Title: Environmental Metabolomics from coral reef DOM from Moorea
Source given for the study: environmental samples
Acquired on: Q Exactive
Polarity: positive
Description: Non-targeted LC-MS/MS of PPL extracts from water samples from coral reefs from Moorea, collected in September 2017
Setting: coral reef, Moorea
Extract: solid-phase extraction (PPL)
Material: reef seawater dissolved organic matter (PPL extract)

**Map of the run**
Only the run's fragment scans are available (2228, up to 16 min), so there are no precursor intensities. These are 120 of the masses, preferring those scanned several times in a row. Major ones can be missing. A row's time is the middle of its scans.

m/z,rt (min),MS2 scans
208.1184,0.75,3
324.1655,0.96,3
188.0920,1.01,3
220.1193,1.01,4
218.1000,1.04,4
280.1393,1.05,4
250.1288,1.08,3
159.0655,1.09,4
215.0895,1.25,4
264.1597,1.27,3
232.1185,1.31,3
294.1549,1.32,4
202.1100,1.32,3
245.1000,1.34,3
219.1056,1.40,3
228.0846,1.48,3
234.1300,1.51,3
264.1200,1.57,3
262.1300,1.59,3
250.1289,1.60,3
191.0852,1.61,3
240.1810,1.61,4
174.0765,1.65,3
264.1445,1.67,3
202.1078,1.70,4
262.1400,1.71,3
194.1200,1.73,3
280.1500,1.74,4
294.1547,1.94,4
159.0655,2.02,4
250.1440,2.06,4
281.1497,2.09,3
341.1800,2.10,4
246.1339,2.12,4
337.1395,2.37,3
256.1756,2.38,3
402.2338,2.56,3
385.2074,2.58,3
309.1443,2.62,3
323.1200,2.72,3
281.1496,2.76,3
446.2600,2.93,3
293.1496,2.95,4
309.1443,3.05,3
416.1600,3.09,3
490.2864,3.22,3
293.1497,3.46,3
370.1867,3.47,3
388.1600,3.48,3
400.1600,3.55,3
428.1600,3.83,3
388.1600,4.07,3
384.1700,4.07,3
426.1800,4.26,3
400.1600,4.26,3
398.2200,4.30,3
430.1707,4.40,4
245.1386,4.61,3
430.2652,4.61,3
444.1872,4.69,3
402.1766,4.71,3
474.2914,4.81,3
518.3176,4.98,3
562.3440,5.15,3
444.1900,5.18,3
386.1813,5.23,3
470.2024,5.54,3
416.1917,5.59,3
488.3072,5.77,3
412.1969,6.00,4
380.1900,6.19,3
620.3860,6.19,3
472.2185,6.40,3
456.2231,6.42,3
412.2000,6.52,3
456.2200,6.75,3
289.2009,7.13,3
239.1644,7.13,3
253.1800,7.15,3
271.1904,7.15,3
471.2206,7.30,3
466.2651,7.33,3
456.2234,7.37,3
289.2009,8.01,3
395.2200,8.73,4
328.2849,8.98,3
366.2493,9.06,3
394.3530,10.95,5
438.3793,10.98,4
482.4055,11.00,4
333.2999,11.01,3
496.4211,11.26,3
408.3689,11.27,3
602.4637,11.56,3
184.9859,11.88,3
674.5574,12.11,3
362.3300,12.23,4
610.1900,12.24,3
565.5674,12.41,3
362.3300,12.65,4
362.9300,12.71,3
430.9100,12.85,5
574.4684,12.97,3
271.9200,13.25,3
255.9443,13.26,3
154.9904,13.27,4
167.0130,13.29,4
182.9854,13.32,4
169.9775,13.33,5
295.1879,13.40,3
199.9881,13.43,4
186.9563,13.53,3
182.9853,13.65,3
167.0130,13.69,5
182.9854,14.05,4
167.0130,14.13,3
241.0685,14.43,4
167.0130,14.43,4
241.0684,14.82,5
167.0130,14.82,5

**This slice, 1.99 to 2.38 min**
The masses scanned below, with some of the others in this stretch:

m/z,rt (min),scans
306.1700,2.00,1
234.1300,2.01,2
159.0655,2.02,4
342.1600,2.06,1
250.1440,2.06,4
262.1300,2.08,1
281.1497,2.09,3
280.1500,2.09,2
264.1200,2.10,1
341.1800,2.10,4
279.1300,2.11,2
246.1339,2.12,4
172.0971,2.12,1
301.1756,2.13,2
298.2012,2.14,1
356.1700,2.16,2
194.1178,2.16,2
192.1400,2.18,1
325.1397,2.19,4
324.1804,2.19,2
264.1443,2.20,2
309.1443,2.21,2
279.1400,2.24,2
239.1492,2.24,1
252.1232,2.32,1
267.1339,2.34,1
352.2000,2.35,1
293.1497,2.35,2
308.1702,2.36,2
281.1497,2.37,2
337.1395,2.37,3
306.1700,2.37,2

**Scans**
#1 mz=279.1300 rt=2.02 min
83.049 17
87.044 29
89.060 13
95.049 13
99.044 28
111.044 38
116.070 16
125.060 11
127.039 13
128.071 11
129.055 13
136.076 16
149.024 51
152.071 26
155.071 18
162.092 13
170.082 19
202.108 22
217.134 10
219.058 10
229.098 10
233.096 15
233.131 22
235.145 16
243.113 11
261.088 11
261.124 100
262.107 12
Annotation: Small ions: 152.071 C8H10NO2+, 136.076 C8H10NO+, 129.055 C6H9O3+, 128.071 C6H10NO2+, 127.039 C6H7O3+, 125.060 C7H9O2+, 116.070 C5H10NO2+, 111.044 C6H7O2+, 99.044 C5H7O2+, 95.049 C6H7O+, 89.060 C4H9O2+, 87.044 C4H7O2+, 83.049 C5H7O+.

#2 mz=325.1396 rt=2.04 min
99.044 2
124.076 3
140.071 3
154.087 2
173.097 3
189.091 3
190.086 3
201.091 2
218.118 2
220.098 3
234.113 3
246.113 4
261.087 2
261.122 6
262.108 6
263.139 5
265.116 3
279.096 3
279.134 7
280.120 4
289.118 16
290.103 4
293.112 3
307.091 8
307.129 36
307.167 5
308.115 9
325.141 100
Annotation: The ion is C15H21N2O6+. (p = 0.99).
Annotated peaks: 99.044 C5H7O2+ | 124.076 C7H10NO+ | 140.071 C7H10NO2+ | 154.087 C8H12NO2+ | 173.097 C12H13O+ | 189.091 C12H13O2+ | 190.086 C11H12NO2+ | 201.091 C13H13O2+ | 218.118 C13H16NO2+ | 220.098 C12H14NO3+ | 234.113 C13H16NO3+ loss of C2H5NO3 | 246.113 C14H16NO3+ loss of CH5NO3 | 261.087 C13H13N2O4+ | 262.108 C14H16NO4+ loss of CH5NO2 | 263.139 C14H19N2O3+ loss of CH2O3 | 279.134 C14H19N2O4+ loss of CH2O2 | 289.118 C15H17N2O4+ loss of 2 H2O | 290.103 C15H16NO5+ loss of H2O + NH3 | 307.129 C15H19N2O5+ loss of H2O | 325.141 precursor

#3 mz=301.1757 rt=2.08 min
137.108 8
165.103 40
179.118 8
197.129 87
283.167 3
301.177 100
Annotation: Ion formula probably C14H25N2O5+. This scan alone may not settle the call. (p = 0.86).
Annotated peaks: 137.108 C8H13N2+ | 165.103 C9H13N2O+ | 179.118 C10H15N2O+ | 197.129 C10H17N2O2+ | 301.177 precursor

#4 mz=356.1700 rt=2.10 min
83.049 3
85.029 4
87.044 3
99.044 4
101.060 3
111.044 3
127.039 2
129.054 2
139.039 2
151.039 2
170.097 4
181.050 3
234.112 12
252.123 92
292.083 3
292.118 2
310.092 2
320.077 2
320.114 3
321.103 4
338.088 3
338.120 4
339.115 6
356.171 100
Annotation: Ion C17H26NO7+, likely [M+H]+ of C17H25NO7; structure open. (p = 0.77).
Annotated peaks: 99.044 C5H7O2+ | 170.097 C12H12N+ | 234.112 C13H16NO3+ | 252.123 C13H18NO4+ | 356.171 precursor

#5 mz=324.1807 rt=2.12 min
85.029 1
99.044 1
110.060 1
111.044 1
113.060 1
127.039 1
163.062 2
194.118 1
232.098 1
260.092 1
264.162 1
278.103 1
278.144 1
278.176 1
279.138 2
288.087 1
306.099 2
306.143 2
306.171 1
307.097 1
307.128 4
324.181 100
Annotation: Ion formula probably C17H26NO5+. This ion alone may not settle the call.

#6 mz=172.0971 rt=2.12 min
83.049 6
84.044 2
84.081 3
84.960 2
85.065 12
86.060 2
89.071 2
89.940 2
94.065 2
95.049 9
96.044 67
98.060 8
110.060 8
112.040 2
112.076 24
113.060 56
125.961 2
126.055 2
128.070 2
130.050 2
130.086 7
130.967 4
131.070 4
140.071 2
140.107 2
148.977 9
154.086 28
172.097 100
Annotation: The ion is C8H14NO3+. (p = 0.99).
Annotated peaks: 83.049 C5H7O+ loss of C3H7NO2 | 84.081 C5H10N+ loss of C3H4O3 | 85.065 C5H9O+ loss of C3H5NO2 | 95.049 C6H7O+ loss of C2H7NO2 | 96.044 C5H6NO+ loss of C3H8O2 | 98.060 C5H8NO+ loss of C3H6O2 | 110.060 C6H8NO+ loss of C2H6O2 | 112.076 C6H10NO+ loss of C2H4O2 | 113.060 C6H9O2+ loss of C2H5NO | 130.086 C6H12NO2+ loss of C2H2O | 131.070 C6H11O3+ loss of C2H3N | 154.086 C8H12NO2+ loss of H2O | 172.097 precursor

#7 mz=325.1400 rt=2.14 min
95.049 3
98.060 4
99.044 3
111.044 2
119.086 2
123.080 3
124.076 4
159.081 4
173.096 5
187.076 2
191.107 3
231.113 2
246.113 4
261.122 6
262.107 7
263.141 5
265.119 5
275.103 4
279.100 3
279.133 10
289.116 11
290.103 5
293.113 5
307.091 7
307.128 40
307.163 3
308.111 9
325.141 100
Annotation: The ion is C15H21N2O6+.

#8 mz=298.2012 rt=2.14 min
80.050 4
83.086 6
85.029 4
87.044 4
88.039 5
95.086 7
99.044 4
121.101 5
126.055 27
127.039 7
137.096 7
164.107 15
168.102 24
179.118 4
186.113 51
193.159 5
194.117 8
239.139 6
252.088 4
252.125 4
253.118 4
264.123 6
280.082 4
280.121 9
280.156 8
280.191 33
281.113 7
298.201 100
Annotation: The ion is C16H28NO4+. (p = 1.00).
Annotated peaks: 80.050 C5H6N+ | 83.086 C6H11+ | 85.029 C4H5O2+ | 87.044 C4H7O2+ | 88.039 C3H6NO2+ | 95.086 C7H11+ | 99.044 C5H7O2+ | 121.101 C9H13+ | 126.055 C6H8NO2+ | 127.039 C6H7O3+ | 137.096 C9H13O+ | 164.107 C10H14NO+ | 168.102 C9H14NO2+ | 186.113 C9H16NO3+ | 193.159 C13H21O+ | 194.117 C11H16NO2+ | 280.191 C16H26NO3+ loss of H2O | 298.201 precursor

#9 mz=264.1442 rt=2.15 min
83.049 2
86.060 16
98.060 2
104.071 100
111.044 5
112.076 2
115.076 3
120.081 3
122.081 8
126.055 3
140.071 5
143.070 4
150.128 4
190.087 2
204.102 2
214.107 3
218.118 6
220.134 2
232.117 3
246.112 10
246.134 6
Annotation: Ion C11H22NO6+, likely [M+H]+ of C11H21NO6; structure open. (p = 0.88).
Annotated peaks: 86.060 C4H8NO+ | 104.071 C4H10NO2+ | 111.044 C6H7O2+ | 122.081 C4H12NO3+ | 140.071 C7H10NO2+ | 143.070 C7H11O3+ | 246.134 C11H20NO5+ loss of H2O

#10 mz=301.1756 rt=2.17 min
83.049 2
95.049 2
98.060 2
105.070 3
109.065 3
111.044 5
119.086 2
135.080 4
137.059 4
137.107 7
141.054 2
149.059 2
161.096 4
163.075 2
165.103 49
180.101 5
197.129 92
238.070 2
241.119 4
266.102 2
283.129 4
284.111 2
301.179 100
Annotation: Tentative formulas, best first: C14H25N2O5+ 0.79. The first would be C14H24N2O5 as [M+H]+. Assuming C14H25N2O5+: assigned ions: 241.119 C11H17N2O4+, 197.129 C10H17N2O2+, 180.101 C10H14NO2+, 165.103 C9H13N2O+, 137.107 C8H13N2+, 137.059 C8H9O2+, 111.044 C6H7O2+.

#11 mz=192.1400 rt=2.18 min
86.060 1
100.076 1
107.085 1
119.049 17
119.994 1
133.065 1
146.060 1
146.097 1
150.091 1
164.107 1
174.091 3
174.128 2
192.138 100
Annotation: [M+H]+ of C12H17NO, probably DEET, CCN(CC)C(=O)c1cccc(C)c1. (p = 0.74). Likely class: Benzene and substituted derivatives.
Possible structures for C12H17NO [M+H]+ (probability): 0.74 DEET, CCN(CC)C(=O)c1cccc(C)c1 | 0.08 N,N-diethyl-4-methylbenzamide, CCN(CC)C(=O)c1ccc(C)cc1 | 0.18 none of these
Annotated peaks: 86.060 C4H8NO+ | 100.076 C5H10NO+ loss of C7H8 | 119.049 C8H7O+ loss of C4H11N | 133.065 C9H9O+ loss of C3H9N | 146.097 C10H12N+ loss of C2H6O | 150.091 C9H12NO+ loss of C3H6 | 164.107 C10H14NO+ loss of C2H4 | 174.128 C12H16N+ loss of H2O | 192.138 precursor

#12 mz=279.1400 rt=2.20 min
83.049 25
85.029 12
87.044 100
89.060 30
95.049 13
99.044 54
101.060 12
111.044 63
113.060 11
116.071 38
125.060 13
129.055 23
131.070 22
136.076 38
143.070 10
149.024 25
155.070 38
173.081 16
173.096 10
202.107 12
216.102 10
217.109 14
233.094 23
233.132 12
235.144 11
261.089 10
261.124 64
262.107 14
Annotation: Small ions: 125.060 C7H9O2+, 113.060 C6H9O2+, 111.044 C6H7O2+, 101.060 C5H9O2+, 99.044 C5H7O2+, 95.049 C6H7O+, 89.060 C4H9O2+, 87.044 C4H7O2+, 85.029 C4H5O2+, 83.049 C5H7O+.

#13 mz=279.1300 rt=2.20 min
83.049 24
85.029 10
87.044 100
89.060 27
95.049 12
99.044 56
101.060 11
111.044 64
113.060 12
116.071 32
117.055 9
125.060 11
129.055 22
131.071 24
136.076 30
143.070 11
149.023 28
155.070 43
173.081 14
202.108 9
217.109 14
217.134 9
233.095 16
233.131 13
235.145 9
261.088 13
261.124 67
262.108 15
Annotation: Small ions: 173.081 C8H13O4+, 155.070 C8H11O3+, 143.070 C7H11O3+, 136.076 C8H10NO+, 131.071 C6H11O3+, 129.055 C6H9O3+, 117.055 C5H9O3+, 116.071 C5H10NO2+, 113.060 C6H9O2+, 111.044 C6H7O2+, 101.060 C5H9O2+, 99.044 C5H7O2+, 95.049 C6H7O+, 89.060 C4H9O2+, 87.044 C4H7O2+, 85.029 C4H5O2+, 83.049 C5H7O+.

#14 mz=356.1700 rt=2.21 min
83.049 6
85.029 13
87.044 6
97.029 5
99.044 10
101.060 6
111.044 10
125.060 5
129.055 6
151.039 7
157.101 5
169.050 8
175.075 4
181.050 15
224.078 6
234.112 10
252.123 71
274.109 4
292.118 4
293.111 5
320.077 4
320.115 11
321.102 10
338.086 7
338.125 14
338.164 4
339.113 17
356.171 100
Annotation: Ion C17H26NO7+, likely [M+H]+ of C17H25NO7; structure open. (p = 0.74).
Annotated peaks: 83.049 C5H7O+ | 85.029 C4H5O2+ | 87.044 C4H7O2+ | 97.029 C5H5O2+ | 99.044 C5H7O2+ | 101.060 C5H9O2+ | 111.044 C6H7O2+ | 125.060 C7H9O2+ | 129.055 C6H9O3+ | 151.039 C8H7O3+ | 157.101 C12H13+ | 169.050 C8H9O4+ | 175.075 C11H11O2+ | 181.050 C9H9O4+ | 224.078 C7H14NO7+ | 234.112 C13H16NO3+ | 252.123 C13H18NO4+ | 292.118 C15H18NO5+ | 356.171 precursor

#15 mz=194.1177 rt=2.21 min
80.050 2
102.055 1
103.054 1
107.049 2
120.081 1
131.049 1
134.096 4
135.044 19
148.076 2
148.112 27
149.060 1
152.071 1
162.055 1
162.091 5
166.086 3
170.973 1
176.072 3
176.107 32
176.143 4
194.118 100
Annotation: Ion C11H16NO2+, likely [M+H]+ of C11H15NO2; structure open. (p = 0.92).
Annotated peaks: 80.050 C5H6N+ | 107.049 C7H7O+ loss of C4H9NO | 131.049 C9H7O+ | 134.096 C9H12N+ loss of C2H4O2 | 135.044 C8H7O2+ loss of C3H9N | 148.076 C9H10NO+ loss of C2H6O | 148.112 C10H14N+ loss of CH2O2 | 149.060 C9H9O2+ loss of C2H7N | 162.091 C10H12NO+ loss of CH4O | 166.086 C9H12NO2+ loss of C2H4 | 176.107 C11H14NO+ loss of H2O | 194.118 precursor

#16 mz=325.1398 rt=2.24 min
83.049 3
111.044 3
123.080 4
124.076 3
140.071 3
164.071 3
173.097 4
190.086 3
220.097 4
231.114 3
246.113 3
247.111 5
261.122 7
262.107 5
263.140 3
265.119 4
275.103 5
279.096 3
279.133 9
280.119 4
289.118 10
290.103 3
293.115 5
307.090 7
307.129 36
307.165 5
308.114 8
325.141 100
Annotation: The ion is C15H21N2O6+. (p = 0.99).
Annotated peaks: 83.049 C5H7O+ | 111.044 C6H7O2+ | 123.080 C8H11O+ | 124.076 C7H10NO+ | 140.071 C7H10NO2+ | 164.071 C9H10NO2+ | 173.097 C12H13O+ | 190.086 C11H12NO2+ | 220.097 C12H14NO3+ | 231.114 C13H15N2O2+ loss of C2H6O4 | 246.113 C14H16NO3+ loss of CH5NO3 | 262.107 C14H16NO4+ loss of CH5NO2 | 263.140 C14H19N2O3+ loss of CH2O3 | 265.119 C13H17N2O4+ loss of C2H4O2 | 275.103 C14H15N2O4+ | 279.133 C14H19N2O4+ loss of CH2O2 | 280.119 C14H18NO5+ loss of CH3NO | 289.118 C15H17N2O4+ loss of 2 H2O | 290.103 C15H16NO5+ loss of H2O + NH3 | 307.129 C15H19N2O5+ loss of H2O | 308.114 C15H18NO6+ loss of NH3 | 325.141 precursor

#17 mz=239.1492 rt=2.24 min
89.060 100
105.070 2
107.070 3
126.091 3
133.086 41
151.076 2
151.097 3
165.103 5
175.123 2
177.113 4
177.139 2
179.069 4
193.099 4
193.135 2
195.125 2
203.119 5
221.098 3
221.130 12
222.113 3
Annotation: Ion C10H23O6+, likely [M+H]+ of C10H22O6; structure open. This scan alone may not settle the call. (p = 0.90).
Possible structures for C10H22O6 [M+H]+ (probability): 0.39 pentaethylene glycol, OCCOCCOCCOCCOCCO | 0.61 none of these
Annotated peaks: 89.060 C4H9O2+ | 133.086 C6H13O3+

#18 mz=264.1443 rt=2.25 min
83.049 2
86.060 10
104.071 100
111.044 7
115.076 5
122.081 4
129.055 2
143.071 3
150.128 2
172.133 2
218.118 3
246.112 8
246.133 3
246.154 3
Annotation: Ion C11H22NO6+, likely [M+H]+ of C11H21NO6; structure open. (p = 0.89).
Annotated peaks: 86.060 C4H8NO+ | 104.071 C4H10NO2+ | 111.044 C6H7O2+ | 115.076 C6H11O2+ | 122.081 C4H12NO3+

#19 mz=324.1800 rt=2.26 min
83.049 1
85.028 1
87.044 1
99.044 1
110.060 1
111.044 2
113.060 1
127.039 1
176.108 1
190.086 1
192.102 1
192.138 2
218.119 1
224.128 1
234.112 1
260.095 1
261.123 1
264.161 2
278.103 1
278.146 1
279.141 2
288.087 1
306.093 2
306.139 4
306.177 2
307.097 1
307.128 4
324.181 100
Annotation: Ion formula probably C17H26NO5+. This scan alone may not settle the call.

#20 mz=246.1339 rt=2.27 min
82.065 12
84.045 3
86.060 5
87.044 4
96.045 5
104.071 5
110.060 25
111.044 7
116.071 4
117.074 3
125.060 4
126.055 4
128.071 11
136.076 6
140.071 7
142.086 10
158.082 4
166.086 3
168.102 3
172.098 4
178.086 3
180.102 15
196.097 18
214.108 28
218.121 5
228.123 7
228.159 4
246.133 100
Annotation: The ion is C11H20NO5+. (p = 1.00).
Annotated peaks: 82.065 C5H8N+ | 84.045 C4H6NO+ | 86.060 C4H8NO+ | 87.044 C4H7O2+ | 96.045 C5H6NO+ | 104.071 C4H10NO2+ | 110.060 C6H8NO+ | 111.044 C6H7O2+ | 116.071 C5H10NO2+ | 125.060 C7H9O2+ | 126.055 C6H8NO2+ | 128.071 C6H10NO2+ | 136.076 C8H10NO+ | 140.071 C7H10NO2+ | 142.086 C7H12NO2+ | 158.082 C7H12NO3+ loss of C4H8O2 | 166.086 C9H12NO2+ | 168.102 C9H14NO2+ loss of C2H6O3 | 172.098 C8H14NO3+ loss of C3H6O2 | 178.086 C10H12NO2+ | 180.102 C10H14NO2+ | 196.097 C10H14NO3+ | 214.108 C10H16NO4+ loss of CH4O | 228.123 C11H18NO4+ loss of H2O | 246.133 precursor

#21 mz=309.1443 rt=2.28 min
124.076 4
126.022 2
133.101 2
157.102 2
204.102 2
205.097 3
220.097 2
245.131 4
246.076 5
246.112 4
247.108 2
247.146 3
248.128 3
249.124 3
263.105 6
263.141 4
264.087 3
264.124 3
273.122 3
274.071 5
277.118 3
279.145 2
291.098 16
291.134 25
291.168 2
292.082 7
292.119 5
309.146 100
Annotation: The ion is C15H21N2O5+. (p = 0.99).
Annotated peaks: 124.076 C7H10NO+ | 133.101 C10H13+ | 157.102 C12H13+ | 204.102 C12H14NO2+ | 205.097 C11H13N2O2+ | 220.097 C12H14NO3+ loss of C3H7NO2 | 246.076 C13H12NO4+ | 246.112 C14H16NO3+ loss of CH5NO2 | 247.108 C13H15N2O3+ loss of C2H6O2 | 248.128 C14H18NO3+ loss of CH3NO2 | 249.124 C13H17N2O3+ loss of C2H4O2 | 264.087 C13H14NO5+ loss of C2H7N | 264.124 C14H18NO4+ loss of CH3NO | 277.118 C14H17N2O4+ loss of CH4O | 291.134 C15H19N2O4+ loss of H2O | 309.146 precursor

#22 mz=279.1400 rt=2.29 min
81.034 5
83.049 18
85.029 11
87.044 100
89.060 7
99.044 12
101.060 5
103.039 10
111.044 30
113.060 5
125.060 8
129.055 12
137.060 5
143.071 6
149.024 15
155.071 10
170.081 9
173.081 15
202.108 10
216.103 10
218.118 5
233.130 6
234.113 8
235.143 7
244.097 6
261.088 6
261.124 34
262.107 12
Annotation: Small ions: 137.060 C8H9O2+, 125.060 C7H9O2+, 111.044 C6H7O2+, 99.044 C5H7O2+, 89.060 C4H9O2+, 87.044 C4H7O2+, 85.029 C4H5O2+, 83.049 C5H7O+.

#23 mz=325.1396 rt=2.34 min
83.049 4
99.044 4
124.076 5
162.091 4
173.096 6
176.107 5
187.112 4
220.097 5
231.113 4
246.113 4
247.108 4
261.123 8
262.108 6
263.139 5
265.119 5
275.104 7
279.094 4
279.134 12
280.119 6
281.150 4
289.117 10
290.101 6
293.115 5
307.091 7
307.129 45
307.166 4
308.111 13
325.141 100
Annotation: The ion is C15H21N2O6+. (p = 0.99).
Annotated peaks: 83.049 C5H7O+ | 99.044 C5H7O2+ | 124.076 C7H10NO+ | 162.091 C10H12NO+ | 173.096 C12H13O+ | 176.107 C11H14NO+ | 187.112 C13H15O+ | 220.097 C12H14NO3+ | 231.113 C13H15N2O2+ loss of C2H6O4 | 246.113 C14H16NO3+ loss of CH5NO3 | 247.108 C13H15N2O3+ loss of C2H6O3 | 262.108 C14H16NO4+ loss of CH5NO2 | 263.139 C14H19N2O3+ loss of CH2O3 | 265.119 C13H17N2O4+ loss of C2H4O2 | 275.104 C14H15N2O4+ | 279.134 C14H19N2O4+ loss of CH2O2 | 280.119 C14H18NO5+ loss of CH3NO | 281.150 C14H21N2O4+ loss of CO2 | 307.129 C15H19N2O5+ loss of H2O | 325.141 precursor

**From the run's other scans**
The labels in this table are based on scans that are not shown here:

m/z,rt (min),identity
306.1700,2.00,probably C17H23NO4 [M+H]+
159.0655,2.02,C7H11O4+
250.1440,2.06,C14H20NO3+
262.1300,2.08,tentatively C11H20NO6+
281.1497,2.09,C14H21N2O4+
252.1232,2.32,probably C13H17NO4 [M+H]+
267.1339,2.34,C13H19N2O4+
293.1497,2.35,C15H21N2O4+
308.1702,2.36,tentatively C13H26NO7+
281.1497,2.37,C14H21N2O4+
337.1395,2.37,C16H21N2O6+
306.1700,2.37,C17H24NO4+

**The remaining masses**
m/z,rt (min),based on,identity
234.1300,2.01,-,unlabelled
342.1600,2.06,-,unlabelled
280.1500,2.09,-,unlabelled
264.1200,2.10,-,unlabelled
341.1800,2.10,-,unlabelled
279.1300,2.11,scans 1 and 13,unlabelled
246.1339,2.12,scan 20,C11H20NO5+
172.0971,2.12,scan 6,C8H14NO3+
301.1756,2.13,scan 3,tentatively C14H25N2O5+
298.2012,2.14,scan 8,C16H28NO4+
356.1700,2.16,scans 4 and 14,probably C17H25NO7 [M+H]+
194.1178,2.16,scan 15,probably C11H15NO2 [M+H]+
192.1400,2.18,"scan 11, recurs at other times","likely DEET, C12H17NO [M+H]+ (perhaps background, or a peak's tail)"
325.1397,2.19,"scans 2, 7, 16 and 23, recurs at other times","C15H21N2O6+ (perhaps background, or a peak's tail)"
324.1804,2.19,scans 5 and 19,tentatively C17H26NO5+
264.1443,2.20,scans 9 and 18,probably C11H21NO6 [M+H]+
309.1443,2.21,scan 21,C15H21N2O5+
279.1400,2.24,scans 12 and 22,unlabelled
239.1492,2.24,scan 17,probably C10H22O6 [M+H]+
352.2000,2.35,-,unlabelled